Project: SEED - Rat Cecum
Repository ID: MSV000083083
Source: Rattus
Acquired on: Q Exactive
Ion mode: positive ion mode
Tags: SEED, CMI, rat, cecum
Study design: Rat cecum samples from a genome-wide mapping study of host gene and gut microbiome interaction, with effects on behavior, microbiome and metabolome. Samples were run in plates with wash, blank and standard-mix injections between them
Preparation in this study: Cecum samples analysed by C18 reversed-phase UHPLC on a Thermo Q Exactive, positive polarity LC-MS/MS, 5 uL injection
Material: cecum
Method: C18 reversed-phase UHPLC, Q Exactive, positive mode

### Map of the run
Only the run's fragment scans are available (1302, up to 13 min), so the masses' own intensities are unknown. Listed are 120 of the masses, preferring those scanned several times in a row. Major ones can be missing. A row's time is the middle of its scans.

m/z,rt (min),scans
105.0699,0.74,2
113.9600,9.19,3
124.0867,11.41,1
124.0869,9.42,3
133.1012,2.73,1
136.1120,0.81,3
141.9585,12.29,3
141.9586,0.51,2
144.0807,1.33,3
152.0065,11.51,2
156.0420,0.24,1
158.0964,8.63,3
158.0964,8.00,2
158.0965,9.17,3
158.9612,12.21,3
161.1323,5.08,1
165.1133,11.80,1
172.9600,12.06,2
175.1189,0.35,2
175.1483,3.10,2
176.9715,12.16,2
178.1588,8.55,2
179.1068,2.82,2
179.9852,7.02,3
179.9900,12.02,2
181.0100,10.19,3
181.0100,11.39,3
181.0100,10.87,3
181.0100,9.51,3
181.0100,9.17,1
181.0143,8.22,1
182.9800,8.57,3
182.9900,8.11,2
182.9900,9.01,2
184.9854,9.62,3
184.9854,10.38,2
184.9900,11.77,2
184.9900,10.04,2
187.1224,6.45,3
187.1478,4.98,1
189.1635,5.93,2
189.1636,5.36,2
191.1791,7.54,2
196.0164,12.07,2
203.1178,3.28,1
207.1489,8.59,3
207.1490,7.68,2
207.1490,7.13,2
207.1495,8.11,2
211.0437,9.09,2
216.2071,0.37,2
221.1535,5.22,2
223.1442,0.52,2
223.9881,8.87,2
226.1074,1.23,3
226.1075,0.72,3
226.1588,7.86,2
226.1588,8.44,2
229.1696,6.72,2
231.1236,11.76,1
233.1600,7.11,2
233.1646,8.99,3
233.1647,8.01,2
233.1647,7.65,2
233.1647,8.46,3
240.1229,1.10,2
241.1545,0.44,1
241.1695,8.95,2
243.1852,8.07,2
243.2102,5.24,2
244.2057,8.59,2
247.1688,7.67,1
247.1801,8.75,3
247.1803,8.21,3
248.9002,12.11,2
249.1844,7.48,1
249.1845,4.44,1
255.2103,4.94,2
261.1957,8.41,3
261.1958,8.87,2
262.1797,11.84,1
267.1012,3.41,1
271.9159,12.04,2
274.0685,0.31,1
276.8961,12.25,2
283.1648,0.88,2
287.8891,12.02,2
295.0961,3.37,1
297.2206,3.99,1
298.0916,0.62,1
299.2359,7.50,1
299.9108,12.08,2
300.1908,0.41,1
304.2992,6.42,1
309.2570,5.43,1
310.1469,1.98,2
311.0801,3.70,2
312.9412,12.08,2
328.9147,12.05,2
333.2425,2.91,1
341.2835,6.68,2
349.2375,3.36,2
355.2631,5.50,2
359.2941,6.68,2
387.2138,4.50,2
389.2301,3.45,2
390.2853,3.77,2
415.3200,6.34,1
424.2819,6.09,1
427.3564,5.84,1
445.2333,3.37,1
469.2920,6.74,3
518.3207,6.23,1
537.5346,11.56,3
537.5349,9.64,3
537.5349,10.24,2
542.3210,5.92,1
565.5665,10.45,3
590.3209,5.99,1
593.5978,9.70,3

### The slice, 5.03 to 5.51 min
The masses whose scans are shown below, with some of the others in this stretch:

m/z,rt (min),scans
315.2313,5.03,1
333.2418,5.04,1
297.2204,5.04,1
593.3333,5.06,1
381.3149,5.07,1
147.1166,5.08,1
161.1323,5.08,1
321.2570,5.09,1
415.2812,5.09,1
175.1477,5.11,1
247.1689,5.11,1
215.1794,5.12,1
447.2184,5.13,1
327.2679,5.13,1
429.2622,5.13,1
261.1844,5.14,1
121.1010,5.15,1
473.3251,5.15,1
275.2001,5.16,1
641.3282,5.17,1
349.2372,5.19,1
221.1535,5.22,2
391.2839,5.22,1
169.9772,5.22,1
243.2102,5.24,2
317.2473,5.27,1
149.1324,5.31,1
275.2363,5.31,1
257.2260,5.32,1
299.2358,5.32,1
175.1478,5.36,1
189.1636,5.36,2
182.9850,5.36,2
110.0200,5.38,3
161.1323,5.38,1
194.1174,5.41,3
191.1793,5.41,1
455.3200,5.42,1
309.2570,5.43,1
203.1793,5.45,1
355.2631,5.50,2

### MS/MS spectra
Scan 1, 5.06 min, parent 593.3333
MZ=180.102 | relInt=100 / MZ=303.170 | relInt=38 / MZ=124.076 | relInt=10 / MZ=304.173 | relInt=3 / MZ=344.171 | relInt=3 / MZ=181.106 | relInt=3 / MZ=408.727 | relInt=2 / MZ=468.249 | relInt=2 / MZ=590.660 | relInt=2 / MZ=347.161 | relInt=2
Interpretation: [M+H]+ of C33H44N4O6; best candidate, uncertain: Urobilinogen, CCC1=C(C)C(Cc2[nH]c(Cc3[nH]c(CC4NC(=O)C(C)=C4CC)c(C)c3CCC(=O)O)c(CCC(=O)O)c2C)NC1=O. Likely class: Tetrapyrroles and derivatives.
Assigned peaks: 124.076: C7H10NO+ | 180.102: C10H14NO2+ | 303.170: C17H23N2O3+
Chance of each structure for C33H44N4O6 [M+H]+: Urobilinogen, CCC1=C(C)C(Cc2[nH]c(Cc3[nH]c(CC4NC(=O)C(C)=C4CC)c(C)c3CCC(=O)O)c(CCC(=O)O)c2C)NC1=O 0.63 | CCC1=C(C)C(Cc2[nH]c(Cc3[nH]c(CC4NC(=O)C(CC)=C4C)c(C)c3CCC(=O)O)c(CCC(=O)O)c2C)NC1=O 0.06 | other 0.31

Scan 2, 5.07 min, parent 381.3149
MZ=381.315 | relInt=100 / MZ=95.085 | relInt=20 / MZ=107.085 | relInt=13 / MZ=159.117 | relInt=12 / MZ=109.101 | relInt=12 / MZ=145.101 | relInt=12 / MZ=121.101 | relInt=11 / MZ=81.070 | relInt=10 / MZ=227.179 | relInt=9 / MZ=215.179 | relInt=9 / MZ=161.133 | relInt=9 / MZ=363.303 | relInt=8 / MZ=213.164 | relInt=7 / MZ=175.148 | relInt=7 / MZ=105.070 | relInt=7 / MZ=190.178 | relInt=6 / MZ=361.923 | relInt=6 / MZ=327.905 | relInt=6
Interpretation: Composition C27H41O+; not identified further. Likely class: Steroids and steroid derivatives.
Assigned peaks: 81.070: C6H9+ | 95.085: C7H11+ | 105.070: C8H9+ | 107.085: C8H11+ | 109.101: C8H13+ | 121.101: C9H13+ | 145.101: C11H13+ | 159.117: C12H15+ | 161.133: C12H17+ | 175.148: C13H19+ | 213.164: C16H21+ | 215.179: C16H23+ | 227.179: C17H23+ | 363.303: C27H39+ loss of H2O | 381.315: C27H41O+ (precursor)

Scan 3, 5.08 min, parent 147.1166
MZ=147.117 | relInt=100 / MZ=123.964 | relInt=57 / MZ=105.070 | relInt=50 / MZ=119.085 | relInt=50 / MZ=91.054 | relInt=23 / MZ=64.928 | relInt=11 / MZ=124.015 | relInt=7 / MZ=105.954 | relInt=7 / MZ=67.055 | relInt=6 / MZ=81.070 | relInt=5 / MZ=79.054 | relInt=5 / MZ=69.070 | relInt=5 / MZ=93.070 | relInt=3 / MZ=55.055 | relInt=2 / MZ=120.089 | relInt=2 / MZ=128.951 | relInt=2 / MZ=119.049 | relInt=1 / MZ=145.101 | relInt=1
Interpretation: Best ion formula, uncertain: C11H15+.
Assigned peaks: 55.055: C4H7+ loss of C7H8 | 67.055: C5H7+ loss of C6H8 | 69.070: C5H9+ loss of C6H6 | 79.054: C6H7+ loss of C5H8 | 81.070: C6H9+ loss of C5H6 | 91.054: C7H7+ loss of C4H8 | 93.070: C7H9+ loss of C4H6 | 105.070: C8H9+ loss of C3H6 | 119.085: C9H11+ loss of C2H4 | 147.117: C11H15+ (precursor)

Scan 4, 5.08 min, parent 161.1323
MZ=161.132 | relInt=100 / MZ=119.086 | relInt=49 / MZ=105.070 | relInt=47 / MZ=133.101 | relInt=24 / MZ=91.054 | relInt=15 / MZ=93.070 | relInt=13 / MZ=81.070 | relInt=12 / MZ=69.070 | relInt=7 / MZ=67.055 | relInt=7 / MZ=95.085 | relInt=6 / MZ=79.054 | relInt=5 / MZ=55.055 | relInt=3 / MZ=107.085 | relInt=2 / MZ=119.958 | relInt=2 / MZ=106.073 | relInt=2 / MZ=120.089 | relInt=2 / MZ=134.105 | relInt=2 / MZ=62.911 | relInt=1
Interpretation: Composition C12H17+; not identified further.
Assigned peaks: 55.055: C4H7+ | 67.055: C5H7+ loss of C7H10 | 69.070: C5H9+ loss of C7H8 | 79.054: C6H7+ loss of C6H10 | 81.070: C6H9+ loss of C6H8 | 91.054: C7H7+ loss of C5H10 | 93.070: C7H9+ loss of C5H8 | 95.085: C7H11+ loss of C5H6 | 105.070: C8H9+ loss of C4H8 | 107.085: C8H11+ loss of C4H6 | 119.086: C9H11+ loss of C3H6 | 133.101: C10H13+ loss of C2H4 | 161.132: C12H17+ (precursor)

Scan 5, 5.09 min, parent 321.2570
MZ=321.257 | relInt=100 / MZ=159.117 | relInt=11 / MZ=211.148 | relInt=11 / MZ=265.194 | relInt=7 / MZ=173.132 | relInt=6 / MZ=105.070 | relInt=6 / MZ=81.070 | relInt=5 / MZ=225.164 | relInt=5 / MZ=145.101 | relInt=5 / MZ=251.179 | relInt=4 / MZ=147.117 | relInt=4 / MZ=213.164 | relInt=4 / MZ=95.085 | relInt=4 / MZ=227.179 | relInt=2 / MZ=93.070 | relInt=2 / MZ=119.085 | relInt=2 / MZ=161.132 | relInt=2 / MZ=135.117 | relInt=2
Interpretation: Ion C24H33+, likely [M+H-2H2O]+ of C24H36O2; structure open.
Assigned peaks: 81.070: C6H9+ | 93.070: C7H9+ | 95.085: C7H11+ | 105.070: C8H9+ | 119.085: C9H11+ | 135.117: C10H15+ | 145.101: C11H13+ | 147.117: C11H15+ | 159.117: C12H15+ | 161.132: C12H17+ | 173.132: C13H17+ | 211.148: C16H19+ | 213.164: C16H21+ | 225.164: C17H21+ loss of C7H12 | 227.179: C17H23+ loss of C7H10 | 251.179: C19H23+ loss of C5H10 | 265.194: C20H25+ loss of C4H8 | 321.257: C24H33+ (precursor)
Chance of each structure for C24H36O2 [M+H-2H2O]+: CC12CCC(O)CC1=CC(O)C1C2CCC2(C)C(C3=CCCC3)CCC12 0.34 | CC#CC(C)(O)C1CCC2C3CC=C4CC(O)CCC4(C)C3CCC21C 0.06 | C=CCC1(O)CC2C3CC=C4CC(O)CCC4(C)C3CCC2(C)C1=CC 0.04 | other 0.56

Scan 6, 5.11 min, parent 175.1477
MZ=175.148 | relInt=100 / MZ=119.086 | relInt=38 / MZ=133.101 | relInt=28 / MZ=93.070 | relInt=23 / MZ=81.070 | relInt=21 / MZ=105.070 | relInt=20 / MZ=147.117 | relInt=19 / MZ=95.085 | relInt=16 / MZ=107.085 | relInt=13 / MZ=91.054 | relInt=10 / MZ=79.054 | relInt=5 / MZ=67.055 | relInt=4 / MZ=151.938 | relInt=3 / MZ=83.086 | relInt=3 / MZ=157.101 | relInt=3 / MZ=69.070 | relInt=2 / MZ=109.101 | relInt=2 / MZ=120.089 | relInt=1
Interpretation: Composition C13H19+; not identified further.
Assigned peaks: 67.055: C5H7+ | 69.070: C5H9+ | 79.054: C6H7+ loss of C7H12 | 81.070: C6H9+ loss of C7H10 | 83.086: C6H11+ loss of C7H8 | 91.054: C7H7+ loss of C6H12 | 93.070: C7H9+ loss of C6H10 | 95.085: C7H11+ loss of C6H8 | 105.070: C8H9+ loss of C5H10 | 107.085: C8H11+ loss of C5H8 | 109.101: C8H13+ loss of C5H6 | 119.086: C9H11+ loss of C4H8 | 133.101: C10H13+ loss of C3H6 | 147.117: C11H15+ loss of C2H4 | 175.148: C13H19+ (precursor)

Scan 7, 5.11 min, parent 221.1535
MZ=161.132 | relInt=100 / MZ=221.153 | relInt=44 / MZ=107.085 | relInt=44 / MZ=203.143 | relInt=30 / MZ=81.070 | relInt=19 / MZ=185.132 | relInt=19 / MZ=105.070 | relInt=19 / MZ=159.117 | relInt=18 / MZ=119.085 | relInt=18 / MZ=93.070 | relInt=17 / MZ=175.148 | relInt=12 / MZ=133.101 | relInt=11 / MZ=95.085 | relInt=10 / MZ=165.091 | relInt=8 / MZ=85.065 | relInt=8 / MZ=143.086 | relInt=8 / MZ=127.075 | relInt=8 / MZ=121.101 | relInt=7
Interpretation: Composition C14H21O2+; not identified further.
Assigned peaks: 81.070: C6H9+ | 85.065: C5H9O+ | 93.070: C7H9+ | 95.085: C7H11+ | 105.070: C8H9+ | 107.085: C8H11+ | 119.085: C9H11+ | 121.101: C9H13+ | 127.075: C7H11O2+ loss of C7H10 | 133.101: C10H13+ loss of C4H8O2 | 143.086: C11H11+ | 159.117: C12H15+ loss of C2H6O2 | 161.132: C12H17+ loss of C2H4O2 | 165.091: C10H13O2+ loss of C4H8 | 175.148: C13H19+ loss of CH2O2 | 185.132: C14H17+ loss of 2 H2O | 203.143: C14H19O+ loss of H2O | 221.153: C14H21O2+ (precursor)

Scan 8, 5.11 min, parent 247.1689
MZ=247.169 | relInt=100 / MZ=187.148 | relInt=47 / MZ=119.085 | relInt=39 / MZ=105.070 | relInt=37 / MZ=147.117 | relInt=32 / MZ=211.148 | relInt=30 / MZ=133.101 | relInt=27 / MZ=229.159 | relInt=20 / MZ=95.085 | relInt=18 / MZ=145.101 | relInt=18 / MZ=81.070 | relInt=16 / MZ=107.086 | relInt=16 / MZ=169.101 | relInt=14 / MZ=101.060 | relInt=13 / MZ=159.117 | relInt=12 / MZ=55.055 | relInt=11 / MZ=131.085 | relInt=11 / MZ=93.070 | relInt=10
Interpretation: Composition C16H23O2+; not identified further.
Assigned peaks: 55.055: C4H7+ | 81.070: C6H9+ | 93.070: C7H9+ | 95.085: C7H11+ | 101.060: C5H9O2+ | 105.070: C8H9+ | 107.086: C8H11+ | 119.085: C9H11+ | 131.085: C10H11+ | 133.101: C10H13+ | 145.101: C11H13+ | 147.117: C11H15+ | 159.117: C12H15+ loss of C4H8O2 | 169.101: C13H13+ | 187.148: C14H19+ loss of C2H4O2 | 211.148: C16H19+ loss of 2 H2O | 229.159: C16H21O+ loss of H2O | 247.169: C16H23O2+ (precursor)

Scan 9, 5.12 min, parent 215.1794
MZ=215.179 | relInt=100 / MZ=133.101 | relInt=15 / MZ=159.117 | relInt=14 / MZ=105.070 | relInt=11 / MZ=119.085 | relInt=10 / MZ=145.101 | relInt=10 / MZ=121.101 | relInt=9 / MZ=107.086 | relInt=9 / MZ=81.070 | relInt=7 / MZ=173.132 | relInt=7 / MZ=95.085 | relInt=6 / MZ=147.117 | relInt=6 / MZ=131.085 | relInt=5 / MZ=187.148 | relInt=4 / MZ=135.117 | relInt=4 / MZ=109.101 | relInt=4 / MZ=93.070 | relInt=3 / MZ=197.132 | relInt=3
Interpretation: Composition C16H23+; not identified further.
Assigned peaks: 81.070: C6H9+ | 93.070: C7H9+ | 95.085: C7H11+ | 105.070: C8H9+ | 107.086: C8H11+ | 109.101: C8H13+ | 119.085: C9H11+ loss of C7H12 | 121.101: C9H13+ loss of C7H10 | 131.085: C10H11+ loss of C6H12 | 133.101: C10H13+ loss of C6H10 | 135.117: C10H15+ loss of C6H8 | 145.101: C11H13+ loss of C5H10 | 147.117: C11H15+ loss of C5H8 | 159.117: C12H15+ loss of C4H8 | 173.132: C13H17+ loss of C3H6 | 187.148: C14H19+ loss of C2H4 | 215.179: C16H23+ (precursor)

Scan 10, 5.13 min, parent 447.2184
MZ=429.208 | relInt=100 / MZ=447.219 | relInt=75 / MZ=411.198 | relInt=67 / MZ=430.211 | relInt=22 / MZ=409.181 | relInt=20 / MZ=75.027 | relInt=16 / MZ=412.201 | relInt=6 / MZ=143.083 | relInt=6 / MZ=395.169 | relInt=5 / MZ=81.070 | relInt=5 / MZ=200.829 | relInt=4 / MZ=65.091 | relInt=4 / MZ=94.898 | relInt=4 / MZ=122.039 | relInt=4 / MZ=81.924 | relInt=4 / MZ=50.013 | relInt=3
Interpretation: Mass differences fit H2O to 429.208, 2 H2O to 411.198. No formula scored well. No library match.

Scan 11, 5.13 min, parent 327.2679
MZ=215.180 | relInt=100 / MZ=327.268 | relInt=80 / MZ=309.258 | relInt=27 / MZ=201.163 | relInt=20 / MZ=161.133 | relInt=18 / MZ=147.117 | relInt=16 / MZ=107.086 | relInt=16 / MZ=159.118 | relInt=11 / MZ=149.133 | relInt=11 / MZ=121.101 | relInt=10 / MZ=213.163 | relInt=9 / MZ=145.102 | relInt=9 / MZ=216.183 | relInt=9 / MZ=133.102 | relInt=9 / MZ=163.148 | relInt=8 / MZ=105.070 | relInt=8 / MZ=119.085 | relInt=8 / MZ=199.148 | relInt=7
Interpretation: Composition C23H35O+; not identified further. Likely class: Steroids and steroid derivatives.
Assigned peaks: 105.070: C8H9+ | 107.086: C8H11+ | 119.085: C9H11+ | 121.101: C9H13+ | 133.102: C10H13+ | 145.102: C11H13+ | 147.117: C11H15+ | 149.133: C11H17+ | 159.118: C12H15+ | 161.133: C12H17+ | 163.148: C12H19+ | 199.148: C15H19+ | 201.163: C15H21+ | 213.163: C16H21+ | 215.180: C16H23+ | 309.258: C23H33+ loss of H2O | 327.268: C23H35O+ (precursor)

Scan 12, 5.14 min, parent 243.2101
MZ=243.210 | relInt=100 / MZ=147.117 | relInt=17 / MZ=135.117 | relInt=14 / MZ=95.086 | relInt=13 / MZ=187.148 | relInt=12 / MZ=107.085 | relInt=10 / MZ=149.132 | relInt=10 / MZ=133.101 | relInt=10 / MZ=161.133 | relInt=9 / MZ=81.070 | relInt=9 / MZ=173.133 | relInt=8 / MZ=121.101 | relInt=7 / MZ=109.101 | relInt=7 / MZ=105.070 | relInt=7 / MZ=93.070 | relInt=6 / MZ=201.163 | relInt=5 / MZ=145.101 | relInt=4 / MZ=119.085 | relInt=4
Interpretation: Composition C18H27+; not identified further.
Assigned peaks: 81.070: C6H9+ | 93.070: C7H9+ | 95.086: C7H11+ | 105.070: C8H9+ | 107.085: C8H11+ | 109.101: C8H13+ | 119.085: C9H11+ | 121.101: C9H13+ | 133.101: C10H13+ | 135.117: C10H15+ | 145.101: C11H13+ loss of C7H14 | 147.117: C11H15+ loss of C7H12 | 149.132: C11H17+ loss of C7H10 | 161.133: C12H17+ loss of C6H10 | 173.133: C13H17+ loss of C5H10 | 187.148: C14H19+ loss of C4H8 | 201.163: C15H21+ loss of C3H6 | 243.210: C18H27+ (precursor)

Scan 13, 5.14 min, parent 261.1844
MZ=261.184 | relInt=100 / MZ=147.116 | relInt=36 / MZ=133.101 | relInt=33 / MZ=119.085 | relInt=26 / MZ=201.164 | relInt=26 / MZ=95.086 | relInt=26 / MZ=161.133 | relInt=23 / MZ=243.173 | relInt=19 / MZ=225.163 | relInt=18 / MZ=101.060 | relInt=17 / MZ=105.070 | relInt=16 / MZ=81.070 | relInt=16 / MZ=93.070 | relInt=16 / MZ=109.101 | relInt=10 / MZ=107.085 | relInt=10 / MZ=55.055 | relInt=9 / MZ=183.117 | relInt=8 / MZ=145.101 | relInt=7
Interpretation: Composition C17H25O2+; not identified further.
Assigned peaks: 55.055: C4H7+ | 81.070: C6H9+ | 93.070: C7H9+ | 95.086: C7H11+ | 101.060: C5H9O2+ | 105.070: C8H9+ | 107.085: C8H11+ | 109.101: C8H13+ | 119.085: C9H11+ | 133.101: C10H13+ | 145.101: C11H13+ | 147.116: C11H15+ | 161.133: C12H17+ | 183.117: C14H15+ | 201.164: C15H21+ loss of C2H4O2 | 225.163: C17H21+ loss of 2 H2O | 261.184: C17H25O2+ (precursor)

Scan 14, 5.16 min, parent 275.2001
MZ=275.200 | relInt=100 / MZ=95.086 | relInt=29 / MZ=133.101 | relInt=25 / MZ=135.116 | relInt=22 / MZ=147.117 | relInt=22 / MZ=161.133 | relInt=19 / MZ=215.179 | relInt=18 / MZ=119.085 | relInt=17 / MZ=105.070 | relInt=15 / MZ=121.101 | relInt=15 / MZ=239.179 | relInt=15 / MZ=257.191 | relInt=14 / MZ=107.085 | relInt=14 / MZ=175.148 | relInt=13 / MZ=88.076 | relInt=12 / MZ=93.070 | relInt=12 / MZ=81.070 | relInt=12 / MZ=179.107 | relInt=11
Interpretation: Mass differences fit H2O to 257.191, 2 H2O to 239.179, C2H4O2 to 215.179. Low-mass fragments fit 161.133 C12H17+, 147.117 C11H15+, 135.116 C10H15+, 133.101 C10H13+, 121.101 C9H13+, 119.085 C9H11+, 107.085 C8H11+, 105.070 C8H9+, 95.086 C7H11+, 93.070 C7H9+, 81.070 C6H9+. No formula scored well. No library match.

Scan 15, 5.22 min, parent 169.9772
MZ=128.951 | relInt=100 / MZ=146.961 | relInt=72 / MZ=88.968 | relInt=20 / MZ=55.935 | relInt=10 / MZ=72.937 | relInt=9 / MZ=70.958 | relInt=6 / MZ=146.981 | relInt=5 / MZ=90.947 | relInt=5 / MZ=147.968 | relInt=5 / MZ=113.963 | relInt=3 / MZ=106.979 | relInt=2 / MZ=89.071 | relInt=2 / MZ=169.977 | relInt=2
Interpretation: Reads as inorganic or metal-containing ion.

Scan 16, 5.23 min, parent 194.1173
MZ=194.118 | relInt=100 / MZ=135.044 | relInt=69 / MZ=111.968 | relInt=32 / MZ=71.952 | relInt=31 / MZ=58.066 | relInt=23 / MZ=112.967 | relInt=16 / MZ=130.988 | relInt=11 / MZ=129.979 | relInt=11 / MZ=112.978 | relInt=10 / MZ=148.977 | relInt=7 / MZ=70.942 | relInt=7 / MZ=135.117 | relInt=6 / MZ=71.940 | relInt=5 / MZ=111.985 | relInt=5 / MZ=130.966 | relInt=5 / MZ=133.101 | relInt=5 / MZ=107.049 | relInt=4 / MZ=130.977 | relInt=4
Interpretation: Ion C11H16NO2+, likely [M]+ of C11H16NO2; structure open.

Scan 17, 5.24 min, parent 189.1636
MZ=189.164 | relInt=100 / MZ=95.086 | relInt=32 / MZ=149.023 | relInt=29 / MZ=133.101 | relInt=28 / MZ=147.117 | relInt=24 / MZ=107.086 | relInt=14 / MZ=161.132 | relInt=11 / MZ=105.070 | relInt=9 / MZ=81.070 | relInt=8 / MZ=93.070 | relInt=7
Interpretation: Composition C14H21+; not identified further.
Assigned peaks: 81.070: C6H9+ | 93.070: C7H9+ loss of C7H12 | 95.086: C7H11+ loss of C7H10 | 105.070: C8H9+ loss of C6H12 | 107.086: C8H11+ loss of C6H10 | 133.101: C10H13+ loss of C4H8 | 147.117: C11H15+ loss of C3H6 | 161.132: C12H17+ loss of C2H4 | 189.164: C14H21+ (precursor)

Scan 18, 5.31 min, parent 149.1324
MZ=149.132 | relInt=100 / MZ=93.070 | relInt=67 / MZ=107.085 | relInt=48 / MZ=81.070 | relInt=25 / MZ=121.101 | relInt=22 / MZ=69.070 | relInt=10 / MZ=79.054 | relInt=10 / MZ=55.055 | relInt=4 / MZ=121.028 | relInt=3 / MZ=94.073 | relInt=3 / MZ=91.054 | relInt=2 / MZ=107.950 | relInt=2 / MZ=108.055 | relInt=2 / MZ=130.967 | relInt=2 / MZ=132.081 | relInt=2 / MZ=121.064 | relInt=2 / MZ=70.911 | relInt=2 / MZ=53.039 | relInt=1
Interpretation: Composition C11H17+; not identified further.
Assigned peaks: 55.055: C4H7+ loss of C7H10 | 69.070: C5H9+ loss of C6H8 | 79.054: C6H7+ loss of C5H10 | 81.070: C6H9+ loss of C5H8 | 93.070: C7H9+ loss of C4H8 | 107.085: C8H11+ loss of C3H6 | 121.101: C9H13+ loss of C2H4 | 149.132: C11H17+ (precursor)

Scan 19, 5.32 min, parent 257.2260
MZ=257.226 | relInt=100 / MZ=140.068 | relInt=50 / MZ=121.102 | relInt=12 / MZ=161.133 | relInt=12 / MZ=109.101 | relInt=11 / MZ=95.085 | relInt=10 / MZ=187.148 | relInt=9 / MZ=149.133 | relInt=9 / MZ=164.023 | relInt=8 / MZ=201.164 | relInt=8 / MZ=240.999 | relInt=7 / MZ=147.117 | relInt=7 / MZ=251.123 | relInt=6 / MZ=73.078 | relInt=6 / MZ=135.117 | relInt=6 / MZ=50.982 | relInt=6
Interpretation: Composition C19H29+; not identified further. A better scan would help confirm this.
Assigned peaks: 95.085: C7H11+ | 109.101: C8H13+ | 121.102: C9H13+ | 135.117: C10H15+ | 147.117: C11H15+ | 149.133: C11H17+ | 161.133: C12H17+ loss of C7H12 | 187.148: C14H19+ loss of C5H10 | 201.164: C15H21+ loss of C4H8 | 257.226: C19H29+ (precursor)

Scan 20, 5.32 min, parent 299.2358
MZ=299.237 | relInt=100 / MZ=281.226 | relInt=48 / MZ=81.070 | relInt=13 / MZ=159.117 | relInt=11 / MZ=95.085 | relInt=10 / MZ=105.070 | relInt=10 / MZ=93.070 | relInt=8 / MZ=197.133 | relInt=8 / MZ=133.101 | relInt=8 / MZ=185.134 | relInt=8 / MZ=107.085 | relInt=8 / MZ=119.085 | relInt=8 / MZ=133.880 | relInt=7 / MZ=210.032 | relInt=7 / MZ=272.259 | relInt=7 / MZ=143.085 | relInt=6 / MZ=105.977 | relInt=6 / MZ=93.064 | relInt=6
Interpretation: Best ion formula, uncertain: C21H31O+.
Assigned peaks: 81.070: C6H9+ | 93.070: C7H9+ | 95.085: C7H11+ | 105.070: C8H9+ | 107.085: C8H11+ | 119.085: C9H11+ | 133.101: C10H13+ | 143.085: C11H11+ | 159.117: C12H15+ | 197.133: C15H17+ | 281.226: C21H29+ loss of H2O | 299.237: C21H31O+ (precursor)

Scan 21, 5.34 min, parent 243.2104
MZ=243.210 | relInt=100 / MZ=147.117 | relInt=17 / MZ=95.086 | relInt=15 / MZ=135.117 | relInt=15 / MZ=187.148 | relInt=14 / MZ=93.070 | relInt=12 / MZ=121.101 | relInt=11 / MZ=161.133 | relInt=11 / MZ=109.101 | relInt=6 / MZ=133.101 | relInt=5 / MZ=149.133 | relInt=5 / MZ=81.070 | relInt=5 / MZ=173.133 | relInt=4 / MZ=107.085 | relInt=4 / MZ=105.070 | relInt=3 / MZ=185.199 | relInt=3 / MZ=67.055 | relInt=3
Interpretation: Composition C18H27+; not identified further.
Assigned peaks: 67.055: C5H7+ | 81.070: C6H9+ | 93.070: C7H9+ | 95.086: C7H11+ | 105.070: C8H9+ | 107.085: C8H11+ | 109.101: C8H13+ | 121.101: C9H13+ | 133.101: C10H13+ | 135.117: C10H15+ | 147.117: C11H15+ loss of C7H12 | 149.133: C11H17+ loss of C7H10 | 161.133: C12H17+ loss of C6H10 | 173.133: C13H17+ loss of C5H10 | 187.148: C14H19+ loss of C4H8 | 243.210: C18H27+ (precursor)

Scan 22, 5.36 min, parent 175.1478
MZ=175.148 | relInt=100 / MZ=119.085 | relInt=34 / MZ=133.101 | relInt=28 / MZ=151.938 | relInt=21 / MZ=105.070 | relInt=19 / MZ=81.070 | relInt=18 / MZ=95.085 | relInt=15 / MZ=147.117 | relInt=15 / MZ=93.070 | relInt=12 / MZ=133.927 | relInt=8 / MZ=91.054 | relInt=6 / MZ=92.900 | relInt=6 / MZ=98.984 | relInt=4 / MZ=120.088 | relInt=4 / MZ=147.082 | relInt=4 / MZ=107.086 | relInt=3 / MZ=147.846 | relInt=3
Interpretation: Composition C13H19+; not identified further.
Assigned peaks: 81.070: C6H9+ loss of C7H10 | 91.054: C7H7+ loss of C6H12 | 93.070: C7H9+ loss of C6H10 | 95.085: C7H11+ loss of C6H8 | 105.070: C8H9+ loss of C5H10 | 107.086: C8H11+ loss of C5H8 | 119.085: C9H11+ loss of C4H8 | 133.101: C10H13+ loss of C3H6 | 147.117: C11H15+ loss of C2H4 | 175.148: C13H19+ (precursor)

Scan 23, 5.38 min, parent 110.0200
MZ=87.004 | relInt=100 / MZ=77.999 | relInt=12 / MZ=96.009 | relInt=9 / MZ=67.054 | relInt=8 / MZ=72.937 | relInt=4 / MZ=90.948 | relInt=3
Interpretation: Reads as inorganic or metal-containing ion. A better scan would help confirm this.

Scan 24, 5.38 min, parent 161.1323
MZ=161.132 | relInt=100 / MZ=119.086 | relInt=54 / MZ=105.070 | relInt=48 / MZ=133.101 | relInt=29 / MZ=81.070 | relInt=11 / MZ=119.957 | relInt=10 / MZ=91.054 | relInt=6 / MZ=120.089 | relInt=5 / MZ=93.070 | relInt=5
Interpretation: Composition C12H17+; not identified further.
Assigned peaks: 81.070: C6H9+ loss of C6H8 | 91.054: C7H7+ loss of C5H10 | 93.070: C7H9+ loss of C5H8 | 105.070: C8H9+ loss of C4H8 | 119.086: C9H11+ loss of C3H6 | 133.101: C10H13+ loss of C2H4 | 161.132: C12H17+ (precursor)

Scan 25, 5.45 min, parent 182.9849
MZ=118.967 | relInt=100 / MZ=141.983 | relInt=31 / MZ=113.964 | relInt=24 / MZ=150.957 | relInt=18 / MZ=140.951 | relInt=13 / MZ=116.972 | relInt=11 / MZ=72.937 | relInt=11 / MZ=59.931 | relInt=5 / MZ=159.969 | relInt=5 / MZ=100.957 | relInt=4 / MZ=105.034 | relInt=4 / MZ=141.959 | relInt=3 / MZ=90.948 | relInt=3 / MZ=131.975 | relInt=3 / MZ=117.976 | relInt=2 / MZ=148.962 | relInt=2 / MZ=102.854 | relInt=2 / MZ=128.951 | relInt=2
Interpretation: Reads as inorganic or metal-containing ion.

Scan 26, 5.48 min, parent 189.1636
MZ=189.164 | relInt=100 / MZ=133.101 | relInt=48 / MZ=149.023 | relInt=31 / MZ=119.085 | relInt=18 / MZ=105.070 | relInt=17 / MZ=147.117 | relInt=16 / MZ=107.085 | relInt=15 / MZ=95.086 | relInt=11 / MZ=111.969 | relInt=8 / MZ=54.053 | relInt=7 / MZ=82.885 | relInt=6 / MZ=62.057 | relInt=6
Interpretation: Composition C14H21+; not identified further.
Assigned peaks: 95.086: C7H11+ loss of C7H10 | 105.070: C8H9+ loss of C6H12 | 107.085: C8H11+ loss of C6H10 | 119.085: C9H11+ loss of C5H10 | 133.101: C10H13+ loss of C4H8 | 147.117: C11H15+ loss of C3H6 | 189.164: C14H21+ (precursor)
Chance of each structure for C14H22O [M+H-H2O]+: C=C(C)C1CCC2(C)CCC(O)C=C2C1 0.05 | CC1=CC2(C=CC(C)O2)C(C(C)C)CC1 0.03 | 7,7-dimethyl-6-methylidenetricyclo[6.2.1.01,5]undecan-3-ol, C=C1C2CC(O)CC23CCC(C3)C1(C)C 0.03 | other 0.89

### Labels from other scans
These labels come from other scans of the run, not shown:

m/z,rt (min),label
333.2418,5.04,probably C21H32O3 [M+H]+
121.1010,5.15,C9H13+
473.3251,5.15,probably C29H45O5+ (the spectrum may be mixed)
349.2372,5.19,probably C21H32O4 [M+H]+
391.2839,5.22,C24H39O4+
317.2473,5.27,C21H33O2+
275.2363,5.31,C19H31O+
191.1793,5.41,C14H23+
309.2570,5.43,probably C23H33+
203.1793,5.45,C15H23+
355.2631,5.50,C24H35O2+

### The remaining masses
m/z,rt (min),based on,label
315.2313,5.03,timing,probably [M+H-H2O]+ of the molecule that gives 333.2418 (C21H32O3)
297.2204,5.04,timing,probably [M+H-2H2O]+ of the molecule that gives 333.2418 (C21H32O3)
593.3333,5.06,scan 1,"tentatively Urobilinogen, C33H44N4O6 [M+H]+"
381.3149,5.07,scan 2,C27H41O+
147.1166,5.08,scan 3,tentatively C11H15+
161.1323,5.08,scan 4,C12H17+
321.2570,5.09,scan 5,probably C24H36O2 [M+H-2H2O]+
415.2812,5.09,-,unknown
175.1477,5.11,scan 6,C13H19+
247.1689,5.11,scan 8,C16H23O2+
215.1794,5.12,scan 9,C16H23+
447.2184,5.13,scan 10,unknown
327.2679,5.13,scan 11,C23H35O+
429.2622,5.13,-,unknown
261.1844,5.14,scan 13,C17H25O2+
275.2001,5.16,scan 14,unknown
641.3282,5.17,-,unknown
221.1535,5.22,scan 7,C14H21O2+
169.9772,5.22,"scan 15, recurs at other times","probably an inorganic or metal-containing ion (perhaps background, or a peak's tail)"
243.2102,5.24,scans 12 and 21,C18H27+
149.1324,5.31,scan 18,C11H17+
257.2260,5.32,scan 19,probably C19H29+
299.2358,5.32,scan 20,tentatively C21H31O+
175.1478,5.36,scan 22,C13H19+
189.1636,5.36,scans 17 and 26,C14H21+
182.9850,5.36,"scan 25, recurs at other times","probably an inorganic or metal-containing ion (perhaps background, or a peak's tail)"
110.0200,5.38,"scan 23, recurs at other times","probably an inorganic or metal-containing ion (perhaps background, or a peak's tail)"
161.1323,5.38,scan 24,C12H17+
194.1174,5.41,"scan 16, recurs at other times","probably C11H16NO2 [M]+ (perhaps background, or a peak's tail)"
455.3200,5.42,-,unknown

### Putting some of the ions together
- At 5.04 min, 3 masses probably come from one molecule, C21H32O3: 333.2418 [M+H]+, 315.2313 [M+H-H2O]+ and 297.2204 [M+H-2H2O]+.